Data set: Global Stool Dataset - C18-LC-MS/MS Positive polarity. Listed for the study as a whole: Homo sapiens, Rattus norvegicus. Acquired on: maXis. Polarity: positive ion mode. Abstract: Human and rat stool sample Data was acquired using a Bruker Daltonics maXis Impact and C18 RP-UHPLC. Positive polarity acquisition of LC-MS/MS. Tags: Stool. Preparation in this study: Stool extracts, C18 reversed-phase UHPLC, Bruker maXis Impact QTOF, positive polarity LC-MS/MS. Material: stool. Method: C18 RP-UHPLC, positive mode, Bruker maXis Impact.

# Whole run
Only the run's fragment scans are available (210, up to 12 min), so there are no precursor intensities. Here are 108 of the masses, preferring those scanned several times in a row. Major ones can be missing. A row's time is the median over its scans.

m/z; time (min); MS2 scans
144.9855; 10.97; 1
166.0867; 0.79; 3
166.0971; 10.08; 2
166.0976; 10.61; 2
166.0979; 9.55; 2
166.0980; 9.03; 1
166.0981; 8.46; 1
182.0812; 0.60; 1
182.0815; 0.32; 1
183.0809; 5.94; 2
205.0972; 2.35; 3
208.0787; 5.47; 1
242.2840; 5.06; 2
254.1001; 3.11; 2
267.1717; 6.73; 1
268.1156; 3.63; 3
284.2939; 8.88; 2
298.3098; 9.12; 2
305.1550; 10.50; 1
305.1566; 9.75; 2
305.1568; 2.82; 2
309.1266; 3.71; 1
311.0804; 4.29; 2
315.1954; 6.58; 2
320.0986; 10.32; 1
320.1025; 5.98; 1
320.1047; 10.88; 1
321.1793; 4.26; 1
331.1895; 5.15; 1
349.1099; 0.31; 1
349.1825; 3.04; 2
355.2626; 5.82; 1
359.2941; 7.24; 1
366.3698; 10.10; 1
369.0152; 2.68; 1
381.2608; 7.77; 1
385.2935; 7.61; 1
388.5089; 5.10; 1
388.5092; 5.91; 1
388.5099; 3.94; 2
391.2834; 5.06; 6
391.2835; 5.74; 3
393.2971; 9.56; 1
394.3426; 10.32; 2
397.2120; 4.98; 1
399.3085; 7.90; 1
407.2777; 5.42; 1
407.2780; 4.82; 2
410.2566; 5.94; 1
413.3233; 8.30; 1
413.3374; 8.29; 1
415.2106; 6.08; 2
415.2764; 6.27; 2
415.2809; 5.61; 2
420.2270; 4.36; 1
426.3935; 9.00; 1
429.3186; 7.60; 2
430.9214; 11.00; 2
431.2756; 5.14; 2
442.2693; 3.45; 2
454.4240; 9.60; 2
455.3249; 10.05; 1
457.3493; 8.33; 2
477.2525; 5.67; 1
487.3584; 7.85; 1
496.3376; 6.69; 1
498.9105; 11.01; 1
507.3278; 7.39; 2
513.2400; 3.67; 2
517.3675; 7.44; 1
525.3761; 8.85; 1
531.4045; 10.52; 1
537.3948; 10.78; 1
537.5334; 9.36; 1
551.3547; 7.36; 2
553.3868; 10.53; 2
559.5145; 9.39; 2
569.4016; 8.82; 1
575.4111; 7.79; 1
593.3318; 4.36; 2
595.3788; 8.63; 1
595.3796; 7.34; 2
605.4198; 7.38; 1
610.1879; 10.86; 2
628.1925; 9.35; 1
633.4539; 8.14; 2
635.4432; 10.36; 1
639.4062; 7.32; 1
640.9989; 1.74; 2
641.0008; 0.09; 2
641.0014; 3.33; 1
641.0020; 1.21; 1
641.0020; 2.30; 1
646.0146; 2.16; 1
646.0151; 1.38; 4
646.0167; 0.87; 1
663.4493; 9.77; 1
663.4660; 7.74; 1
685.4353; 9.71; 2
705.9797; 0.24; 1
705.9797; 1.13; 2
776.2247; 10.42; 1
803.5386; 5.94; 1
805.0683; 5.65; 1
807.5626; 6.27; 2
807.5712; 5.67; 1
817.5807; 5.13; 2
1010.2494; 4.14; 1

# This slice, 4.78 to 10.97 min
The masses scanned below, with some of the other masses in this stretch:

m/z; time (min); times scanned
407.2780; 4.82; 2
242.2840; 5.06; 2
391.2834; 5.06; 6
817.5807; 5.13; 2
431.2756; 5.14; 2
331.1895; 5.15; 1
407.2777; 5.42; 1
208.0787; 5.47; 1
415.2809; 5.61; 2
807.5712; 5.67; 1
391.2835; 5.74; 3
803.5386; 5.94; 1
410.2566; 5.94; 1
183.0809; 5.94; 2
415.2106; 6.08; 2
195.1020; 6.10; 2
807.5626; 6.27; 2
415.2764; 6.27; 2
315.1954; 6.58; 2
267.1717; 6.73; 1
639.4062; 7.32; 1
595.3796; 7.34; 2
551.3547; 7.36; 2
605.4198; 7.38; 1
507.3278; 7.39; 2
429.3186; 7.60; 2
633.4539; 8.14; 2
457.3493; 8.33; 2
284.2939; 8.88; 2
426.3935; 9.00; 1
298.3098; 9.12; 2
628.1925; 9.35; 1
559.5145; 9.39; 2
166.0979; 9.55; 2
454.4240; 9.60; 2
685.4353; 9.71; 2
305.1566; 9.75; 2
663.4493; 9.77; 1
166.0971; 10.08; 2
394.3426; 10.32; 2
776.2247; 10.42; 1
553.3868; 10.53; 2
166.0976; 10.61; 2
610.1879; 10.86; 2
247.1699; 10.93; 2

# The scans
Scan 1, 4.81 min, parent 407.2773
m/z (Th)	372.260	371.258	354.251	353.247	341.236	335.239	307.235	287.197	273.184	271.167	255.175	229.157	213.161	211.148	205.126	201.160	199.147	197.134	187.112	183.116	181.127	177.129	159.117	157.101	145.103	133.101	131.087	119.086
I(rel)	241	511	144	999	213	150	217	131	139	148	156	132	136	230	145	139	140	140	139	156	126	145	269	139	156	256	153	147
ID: Composition C24H39O5+; not identified further. (p = 0.98).
Peak formulas, by exact mass:
- m/z 371.258 C24H35O3+ (2 H2O lost)
- m/z 353.247 C24H33O2+ (3 H2O lost)
- m/z 335.239 C24H31O+
- m/z 273.184 C18H25O2+ (C6H14O3 lost)
- m/z 229.157 C16H21O+ (C8H18O4 lost)
- m/z 211.148 C16H19+
- m/z 199.147 C15H19+
- m/z 187.112 C13H15O+
- m/z 183.116 C14H15+
- m/z 159.117 C12H15+
- m/z 157.101 C12H13+
- m/z 133.101 C10H13+
- m/z 131.087 C10H11+
- m/z 119.086 C9H11+

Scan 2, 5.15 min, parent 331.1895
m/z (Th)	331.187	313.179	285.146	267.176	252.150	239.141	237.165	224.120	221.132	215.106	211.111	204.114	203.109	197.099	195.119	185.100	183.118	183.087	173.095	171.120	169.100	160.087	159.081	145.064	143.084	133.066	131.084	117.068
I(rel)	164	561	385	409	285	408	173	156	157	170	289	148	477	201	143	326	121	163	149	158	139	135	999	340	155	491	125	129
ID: Composition C20H27O4+; not identified further. (p = 1.00). Likely class: Prenol lipids.
Peak formulas, by exact mass:
- m/z 331.187 C20H27O4+ (precursor)
- m/z 313.179 C20H25O3+ (H2O lost)
- m/z 285.146 C18H21O3+ (C2H6O lost)
- m/z 267.176 C19H23O+ (CH2O2 + H2O lost)
- m/z 239.141 C17H19O+ (C3H8O3 lost)
- m/z 237.165 C18H21+ (C2H6O4 lost)
- m/z 221.132 C17H17+
- m/z 215.106 C14H15O2+ (C6H12O2 lost)
- m/z 211.111 C15H15O+ (C5H12O3 lost)
- m/z 183.118 C14H15+ (C6H12O4 lost)
- m/z 173.095 C12H13O+ (C8H14O3 lost)
- m/z 169.100 C13H13+ (C7H14O4 lost)
- m/z 159.081 C11H11O+ (C9H16O3 lost)
- m/z 145.064 C10H9O+ (C10H18O3 lost)
- m/z 143.084 C11H11+ (C9H16O4 lost)
- m/z 133.066 C9H9O+ (C11H18O3 lost)

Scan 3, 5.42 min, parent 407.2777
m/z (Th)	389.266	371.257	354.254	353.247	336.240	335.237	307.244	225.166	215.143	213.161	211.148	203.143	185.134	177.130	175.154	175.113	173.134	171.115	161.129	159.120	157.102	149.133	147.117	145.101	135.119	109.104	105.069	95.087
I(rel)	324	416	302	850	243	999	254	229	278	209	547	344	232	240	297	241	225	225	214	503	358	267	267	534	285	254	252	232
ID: C24H38O5, [M+H]+: CC(CCC(=O)O)C1CCC2C3C(=O)C(O)C4CC(O)CCC4(C)C3CCC12C or an isomer (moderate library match). The spectrum does not separate it from 3-alpha-7-beta-12-keto (CC(CCC(=O)O)C1CCC2C3C(O)CC4CC(O)CCC4(C)C3CC(=O)C12C).
Peak formulas, by exact mass:
- m/z 389.266 C24H37O4+ (H2O lost)
- m/z 371.257 C24H35O3+ (2 H2O lost)
- m/z 353.247 C24H33O2+ (3 H2O lost)
- m/z 335.237 C24H31O+
- m/z 307.244 C23H31+
- m/z 215.143 C15H19O+ (C9H20O4 lost)
- m/z 211.148 C16H19+
- m/z 175.113 C12H15O+
- m/z 173.134 C13H17+
- m/z 157.102 C12H13+
- m/z 149.133 C11H17+
- m/z 147.117 C11H15+
- m/z 145.101 C11H13+
- m/z 105.069 C8H9+

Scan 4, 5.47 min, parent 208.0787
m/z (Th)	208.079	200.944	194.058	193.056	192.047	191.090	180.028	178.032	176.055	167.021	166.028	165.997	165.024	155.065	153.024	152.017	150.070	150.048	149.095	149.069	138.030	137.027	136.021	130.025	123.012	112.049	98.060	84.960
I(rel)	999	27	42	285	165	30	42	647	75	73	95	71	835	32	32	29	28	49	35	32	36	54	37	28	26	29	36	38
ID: C11H14NOS+; most likely C11H13NOS as [M+H]+. No structure assigned. (p = 0.92).
Peak formulas, by exact mass:
- m/z 208.079 C11H14NOS+ (precursor)
- m/z 192.047 C10H10NOS+ (CH4 lost)
- m/z 178.032 C9H8NOS+ (C2H6 lost)
- m/z 149.095 C10H13O+ (CHNS lost)
- m/z 136.021 C7H6NS+ (C4H8O lost)
- m/z 98.060 C5H8NO+ (C6H6S lost)

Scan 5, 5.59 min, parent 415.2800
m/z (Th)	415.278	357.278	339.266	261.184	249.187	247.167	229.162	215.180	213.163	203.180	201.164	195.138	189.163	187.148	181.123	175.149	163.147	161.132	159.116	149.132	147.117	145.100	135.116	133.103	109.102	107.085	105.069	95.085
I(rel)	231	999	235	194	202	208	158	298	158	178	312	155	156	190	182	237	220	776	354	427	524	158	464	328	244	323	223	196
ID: Composition C24H40NaO4+; not identified further. (p = 1.00). Likely class: Steroids and steroid derivatives.
Peak formulas, by exact mass:
- m/z 415.278 C24H40NaO4+ (precursor)
- m/z 215.180 C16H23+
- m/z 203.180 C15H23+
- m/z 201.164 C15H21+
- m/z 195.138 C12H19O2+
- m/z 187.148 C14H19+
- m/z 181.123 C11H17O2+
- m/z 175.149 C13H19+
- m/z 163.147 C12H19+
- m/z 161.132 C12H17+
- m/z 159.116 C12H15+
- m/z 149.132 C11H17+
- m/z 147.117 C11H15+
- m/z 135.116 C10H15+
- m/z 109.102 C8H13+
- m/z 107.085 C8H11+
- m/z 105.069 C8H9+
- m/z 95.085 C7H11+

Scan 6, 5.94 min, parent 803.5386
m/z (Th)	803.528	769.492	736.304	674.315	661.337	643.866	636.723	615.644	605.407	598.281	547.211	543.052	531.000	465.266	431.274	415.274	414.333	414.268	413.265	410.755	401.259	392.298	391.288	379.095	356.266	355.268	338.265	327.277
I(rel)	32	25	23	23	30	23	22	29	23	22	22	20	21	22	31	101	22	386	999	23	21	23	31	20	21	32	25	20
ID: Ion formula probably C48H76NaO8+. A better scan would help confirm this. (p = 0.78)

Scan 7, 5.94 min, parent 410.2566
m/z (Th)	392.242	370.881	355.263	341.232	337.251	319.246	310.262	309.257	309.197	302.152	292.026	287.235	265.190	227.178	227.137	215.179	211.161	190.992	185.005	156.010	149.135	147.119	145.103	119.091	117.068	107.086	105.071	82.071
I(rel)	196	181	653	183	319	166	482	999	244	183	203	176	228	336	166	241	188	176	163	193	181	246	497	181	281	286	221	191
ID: Small ions: 107.086 C8H11+, 105.071 C8H9+. No formula scored well. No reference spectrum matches.

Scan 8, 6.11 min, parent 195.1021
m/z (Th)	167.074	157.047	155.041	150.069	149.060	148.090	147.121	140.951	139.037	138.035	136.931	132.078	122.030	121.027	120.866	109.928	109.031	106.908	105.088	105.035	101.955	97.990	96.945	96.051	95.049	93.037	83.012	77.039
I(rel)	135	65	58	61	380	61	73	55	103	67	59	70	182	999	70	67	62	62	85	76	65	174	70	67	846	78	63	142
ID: C11H15O3+; most likely C11H14O3 as [M+H]+. No structure assigned. (p = 0.90).
Possible structures for C11H14O3 [M+H]+ (probability):
- 0.28 Butyl paraben, CCCCOC(=O)c1ccc(O)cc1
- 0.05 butyl 6-oxocyclohexa-1,3-diene-1-carboxylate, CCCCOC(=O)C1=CC=CCC1=O
- 0.05 Isobutyl 4-hydroxybenzoate, CC(C)COC(=O)c1ccc(O)cc1
- 0.03 Butyl salicylate, CCCCOC(=O)c1ccccc1O
- 0.59 not listed
Peak formulas, by exact mass:
- m/z 149.060 C9H9O2+ (C2H6O lost)
- m/z 121.027 C7H5O2+ (C4H10O lost)
- m/z 95.049 C6H7O+ (C5H8O2 lost)
- m/z 83.012 C4H3O2+ (C7H12O lost)
- m/z 77.039 C6H5+ (C5H10O3 lost)

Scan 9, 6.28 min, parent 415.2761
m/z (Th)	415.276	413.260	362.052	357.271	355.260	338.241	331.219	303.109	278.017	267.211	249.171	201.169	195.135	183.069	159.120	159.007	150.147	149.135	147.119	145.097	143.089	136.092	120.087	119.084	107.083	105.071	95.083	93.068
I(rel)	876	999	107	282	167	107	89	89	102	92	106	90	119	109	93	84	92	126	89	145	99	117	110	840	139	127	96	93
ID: Small ions: 105.071 C8H9+. No formula scored well. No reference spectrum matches.

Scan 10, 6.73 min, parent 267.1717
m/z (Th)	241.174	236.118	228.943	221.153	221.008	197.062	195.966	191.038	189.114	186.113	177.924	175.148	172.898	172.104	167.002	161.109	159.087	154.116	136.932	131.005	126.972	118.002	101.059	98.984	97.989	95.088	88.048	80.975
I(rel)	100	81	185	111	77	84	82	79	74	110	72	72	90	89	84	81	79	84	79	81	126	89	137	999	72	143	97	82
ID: Composition C12H28O4P+; not identified further. (p = 0.91).
Peak formulas, by exact mass:
- m/z 98.984 H4O4P+ (C12H24 lost)
- m/z 80.975 H2O3P+ (C12H26O lost)

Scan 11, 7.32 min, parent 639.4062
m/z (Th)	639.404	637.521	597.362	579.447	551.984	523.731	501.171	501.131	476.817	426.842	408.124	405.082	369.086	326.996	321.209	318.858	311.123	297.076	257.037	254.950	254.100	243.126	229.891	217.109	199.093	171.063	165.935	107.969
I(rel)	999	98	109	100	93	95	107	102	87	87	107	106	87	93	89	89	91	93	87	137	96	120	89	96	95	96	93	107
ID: Ion formula probably C33H60NaO10+.

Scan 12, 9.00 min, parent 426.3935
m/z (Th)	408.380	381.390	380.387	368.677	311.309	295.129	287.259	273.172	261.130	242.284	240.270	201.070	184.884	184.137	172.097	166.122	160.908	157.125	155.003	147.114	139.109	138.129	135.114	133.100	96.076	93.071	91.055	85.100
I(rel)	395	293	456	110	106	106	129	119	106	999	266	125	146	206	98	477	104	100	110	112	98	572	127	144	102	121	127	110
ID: Ion formula probably C26H52NO3+. (p = 0.86).
Peak formulas, by exact mass:
- m/z 408.380 C26H50NO2+ (H2O lost)
- m/z 380.387 C25H50NO+ (CH2O2 lost)
- m/z 287.259 C17H35O3+ (C9H17N lost)
- m/z 242.284 C16H36N+ (C10H16O3 lost)
- m/z 240.270 C16H34N+ (C10H18O3 lost)
- m/z 172.097 C8H14NO3+
- m/z 166.122 C10H16NO+
- m/z 138.129 C9H16N+
- m/z 93.071 C7H9+
- m/z 91.055 C7H7+

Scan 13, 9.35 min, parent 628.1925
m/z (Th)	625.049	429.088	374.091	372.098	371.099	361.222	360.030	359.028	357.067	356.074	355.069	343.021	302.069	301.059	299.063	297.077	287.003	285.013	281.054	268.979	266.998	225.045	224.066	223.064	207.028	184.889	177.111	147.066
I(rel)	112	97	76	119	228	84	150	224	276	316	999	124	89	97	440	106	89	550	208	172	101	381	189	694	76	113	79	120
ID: Level 4: C27H34NO16+.
Peak formulas, by exact mass:
- m/z 429.088 C14H21O15+ (C13H13NO lost)
- m/z 374.091 C11H20NO13+
- m/z 371.099 C16H19O10+
- m/z 357.067 C11H17O13+
- m/z 297.077 C17H13O5+
- m/z 287.003 C10H7O10+
- m/z 266.998 C7H7O11+
- m/z 207.028 C10H7O5+
- m/z 177.111 C8H17O4+
- m/z 147.066 C6H11O4+

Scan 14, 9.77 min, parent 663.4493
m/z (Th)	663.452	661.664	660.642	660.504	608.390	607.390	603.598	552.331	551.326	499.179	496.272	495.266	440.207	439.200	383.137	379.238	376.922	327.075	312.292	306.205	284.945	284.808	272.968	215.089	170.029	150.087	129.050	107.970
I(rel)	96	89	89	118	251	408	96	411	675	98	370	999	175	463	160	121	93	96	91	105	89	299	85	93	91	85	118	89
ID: Tentatively Tris(2,4-di-tert-butylphenyl)phosphate, CC(C)(C)c1ccc(OP(=O)(Oc2ccc(C(C)(C)C)cc2C(C)(C)C)Oc2ccc(C(C)(C)C)cc2C(C)(C)C)c(C(C)(C)C)c1 or a related isomer (C42H63O4P, [M+H]+). (p = 0.59).
Possible structures for C42H63O4P [M+H]+ (probability):
- 0.47 Tris(2,4-di-tert-butylphenyl)phosphate, CC(C)(C)c1ccc(OP(=O)(Oc2ccc(C(C)(C)C)cc2C(C)(C)C)Oc2ccc(C(C)(C)C)cc2C(C)(C)C)c(C(C)(C)C)c1
- 0.04 tris(2,6-ditert-butylphenyl) phosphate, CC(C)(C)c1cccc(C(C)(C)C)c1OP(=O)(Oc1c(C(C)(C)C)cccc1C(C)(C)C)Oc1c(C(C)(C)C)cccc1C(C)(C)C
- 0.49 not listed
Peak formulas, by exact mass:
- m/z 663.452 C42H64O4P+ (precursor)
- m/z 607.390 C38H56O4P+ (C4H8 lost)
- m/z 551.326 C34H48O4P+ (C8H16 lost)
- m/z 495.266 C30H40O4P+ (C12H24 lost)
- m/z 439.200 C26H32O4P+
- m/z 379.238 C22H36O3P+

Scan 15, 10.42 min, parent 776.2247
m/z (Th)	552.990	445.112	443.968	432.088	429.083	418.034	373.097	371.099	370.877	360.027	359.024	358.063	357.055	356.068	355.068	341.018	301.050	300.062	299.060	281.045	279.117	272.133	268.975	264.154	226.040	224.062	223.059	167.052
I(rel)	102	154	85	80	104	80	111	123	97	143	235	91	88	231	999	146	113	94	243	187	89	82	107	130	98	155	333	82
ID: Ion formula probably C32H42NO21+. (p = 0.54).
Peak formulas, by exact mass:
- m/z 552.990 C17H13O21+
- m/z 445.112 C22H21O10+
- m/z 429.083 C21H17O10+
- m/z 373.097 C12H21O13+
- m/z 371.099 C16H19O10+
- m/z 359.024 C13H11O12+
- m/z 299.060 C9H15O11+
- m/z 281.045 C16H9O5+
- m/z 279.117 C22H15+
- m/z 272.133 C9H22NO8+
- m/z 223.059 C11H11O5+

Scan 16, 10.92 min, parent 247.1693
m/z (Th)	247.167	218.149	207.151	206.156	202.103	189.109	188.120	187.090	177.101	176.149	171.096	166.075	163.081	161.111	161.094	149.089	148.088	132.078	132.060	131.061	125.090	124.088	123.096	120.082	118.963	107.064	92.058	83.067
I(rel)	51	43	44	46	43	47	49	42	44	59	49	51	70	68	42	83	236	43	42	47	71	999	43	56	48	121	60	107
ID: Composition C16H23O2+; not identified further. (p = 0.95)

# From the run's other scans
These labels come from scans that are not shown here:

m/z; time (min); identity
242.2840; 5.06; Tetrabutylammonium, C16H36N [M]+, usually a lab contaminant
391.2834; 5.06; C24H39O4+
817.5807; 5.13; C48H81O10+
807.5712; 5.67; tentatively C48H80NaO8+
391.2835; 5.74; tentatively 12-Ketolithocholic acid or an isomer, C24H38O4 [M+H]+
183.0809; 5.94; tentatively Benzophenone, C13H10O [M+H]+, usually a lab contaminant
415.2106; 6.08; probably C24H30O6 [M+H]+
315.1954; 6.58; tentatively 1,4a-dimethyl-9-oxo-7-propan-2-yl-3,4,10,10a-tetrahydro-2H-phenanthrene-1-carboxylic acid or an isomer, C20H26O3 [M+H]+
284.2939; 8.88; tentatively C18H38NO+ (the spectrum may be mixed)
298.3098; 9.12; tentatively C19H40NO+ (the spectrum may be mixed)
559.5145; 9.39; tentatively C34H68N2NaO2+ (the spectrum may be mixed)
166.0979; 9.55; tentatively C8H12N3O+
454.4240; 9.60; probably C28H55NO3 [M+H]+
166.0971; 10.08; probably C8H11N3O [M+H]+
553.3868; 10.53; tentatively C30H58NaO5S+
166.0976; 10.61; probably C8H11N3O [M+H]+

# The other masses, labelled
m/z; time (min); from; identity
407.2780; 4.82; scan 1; C24H39O5+
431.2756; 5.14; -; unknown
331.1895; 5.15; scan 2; C20H27O4+
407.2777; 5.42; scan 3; tentatively CC(CCC(=O)O)C1CCC2C3C(=O)C(O)C4CC(O)CCC4(C)C3CCC12C or an isomer, C24H38O5 [M+H]+
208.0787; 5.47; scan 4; probably C11H13NOS [M+H]+
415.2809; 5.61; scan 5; C24H40NaO4+
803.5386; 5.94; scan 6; tentatively C48H76NaO8+
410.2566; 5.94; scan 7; unknown
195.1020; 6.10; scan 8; probably C11H14O3 [M+H]+
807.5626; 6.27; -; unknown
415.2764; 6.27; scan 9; unknown
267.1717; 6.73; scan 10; C12H28O4P+
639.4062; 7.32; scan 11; tentatively C33H60NaO10+
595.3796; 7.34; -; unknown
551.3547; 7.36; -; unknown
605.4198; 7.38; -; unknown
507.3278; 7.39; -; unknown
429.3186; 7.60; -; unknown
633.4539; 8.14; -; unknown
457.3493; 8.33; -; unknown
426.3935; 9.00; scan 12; tentatively C26H52NO3+
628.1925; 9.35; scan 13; C27H34NO16+
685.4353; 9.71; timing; probably [M+Na]+ of the molecule that gives 663.4493 (tentatively Tris(2,4-di-tert-butylphenyl)phosphate or an isomer), usually a lab contaminant
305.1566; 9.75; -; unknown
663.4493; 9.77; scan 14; tentatively Tris(2,4-di-tert-butylphenyl)phosphate or an isomer, C42H63O4P [M+H]+, usually a lab contaminant
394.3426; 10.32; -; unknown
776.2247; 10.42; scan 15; tentatively C32H42NO21+
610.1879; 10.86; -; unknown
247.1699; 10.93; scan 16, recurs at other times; C16H23O2+ (perhaps background, or a peak's tail)

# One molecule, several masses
- At 9.77 min, 2 masses probably come from one molecule, tentatively Tris(2,4-di-tert-butylphenyl)phosphate or an isomer (C42H63O4P), usually a lab contaminant: 663.4493 [M+H]+ and 685.4353 [M+Na]+.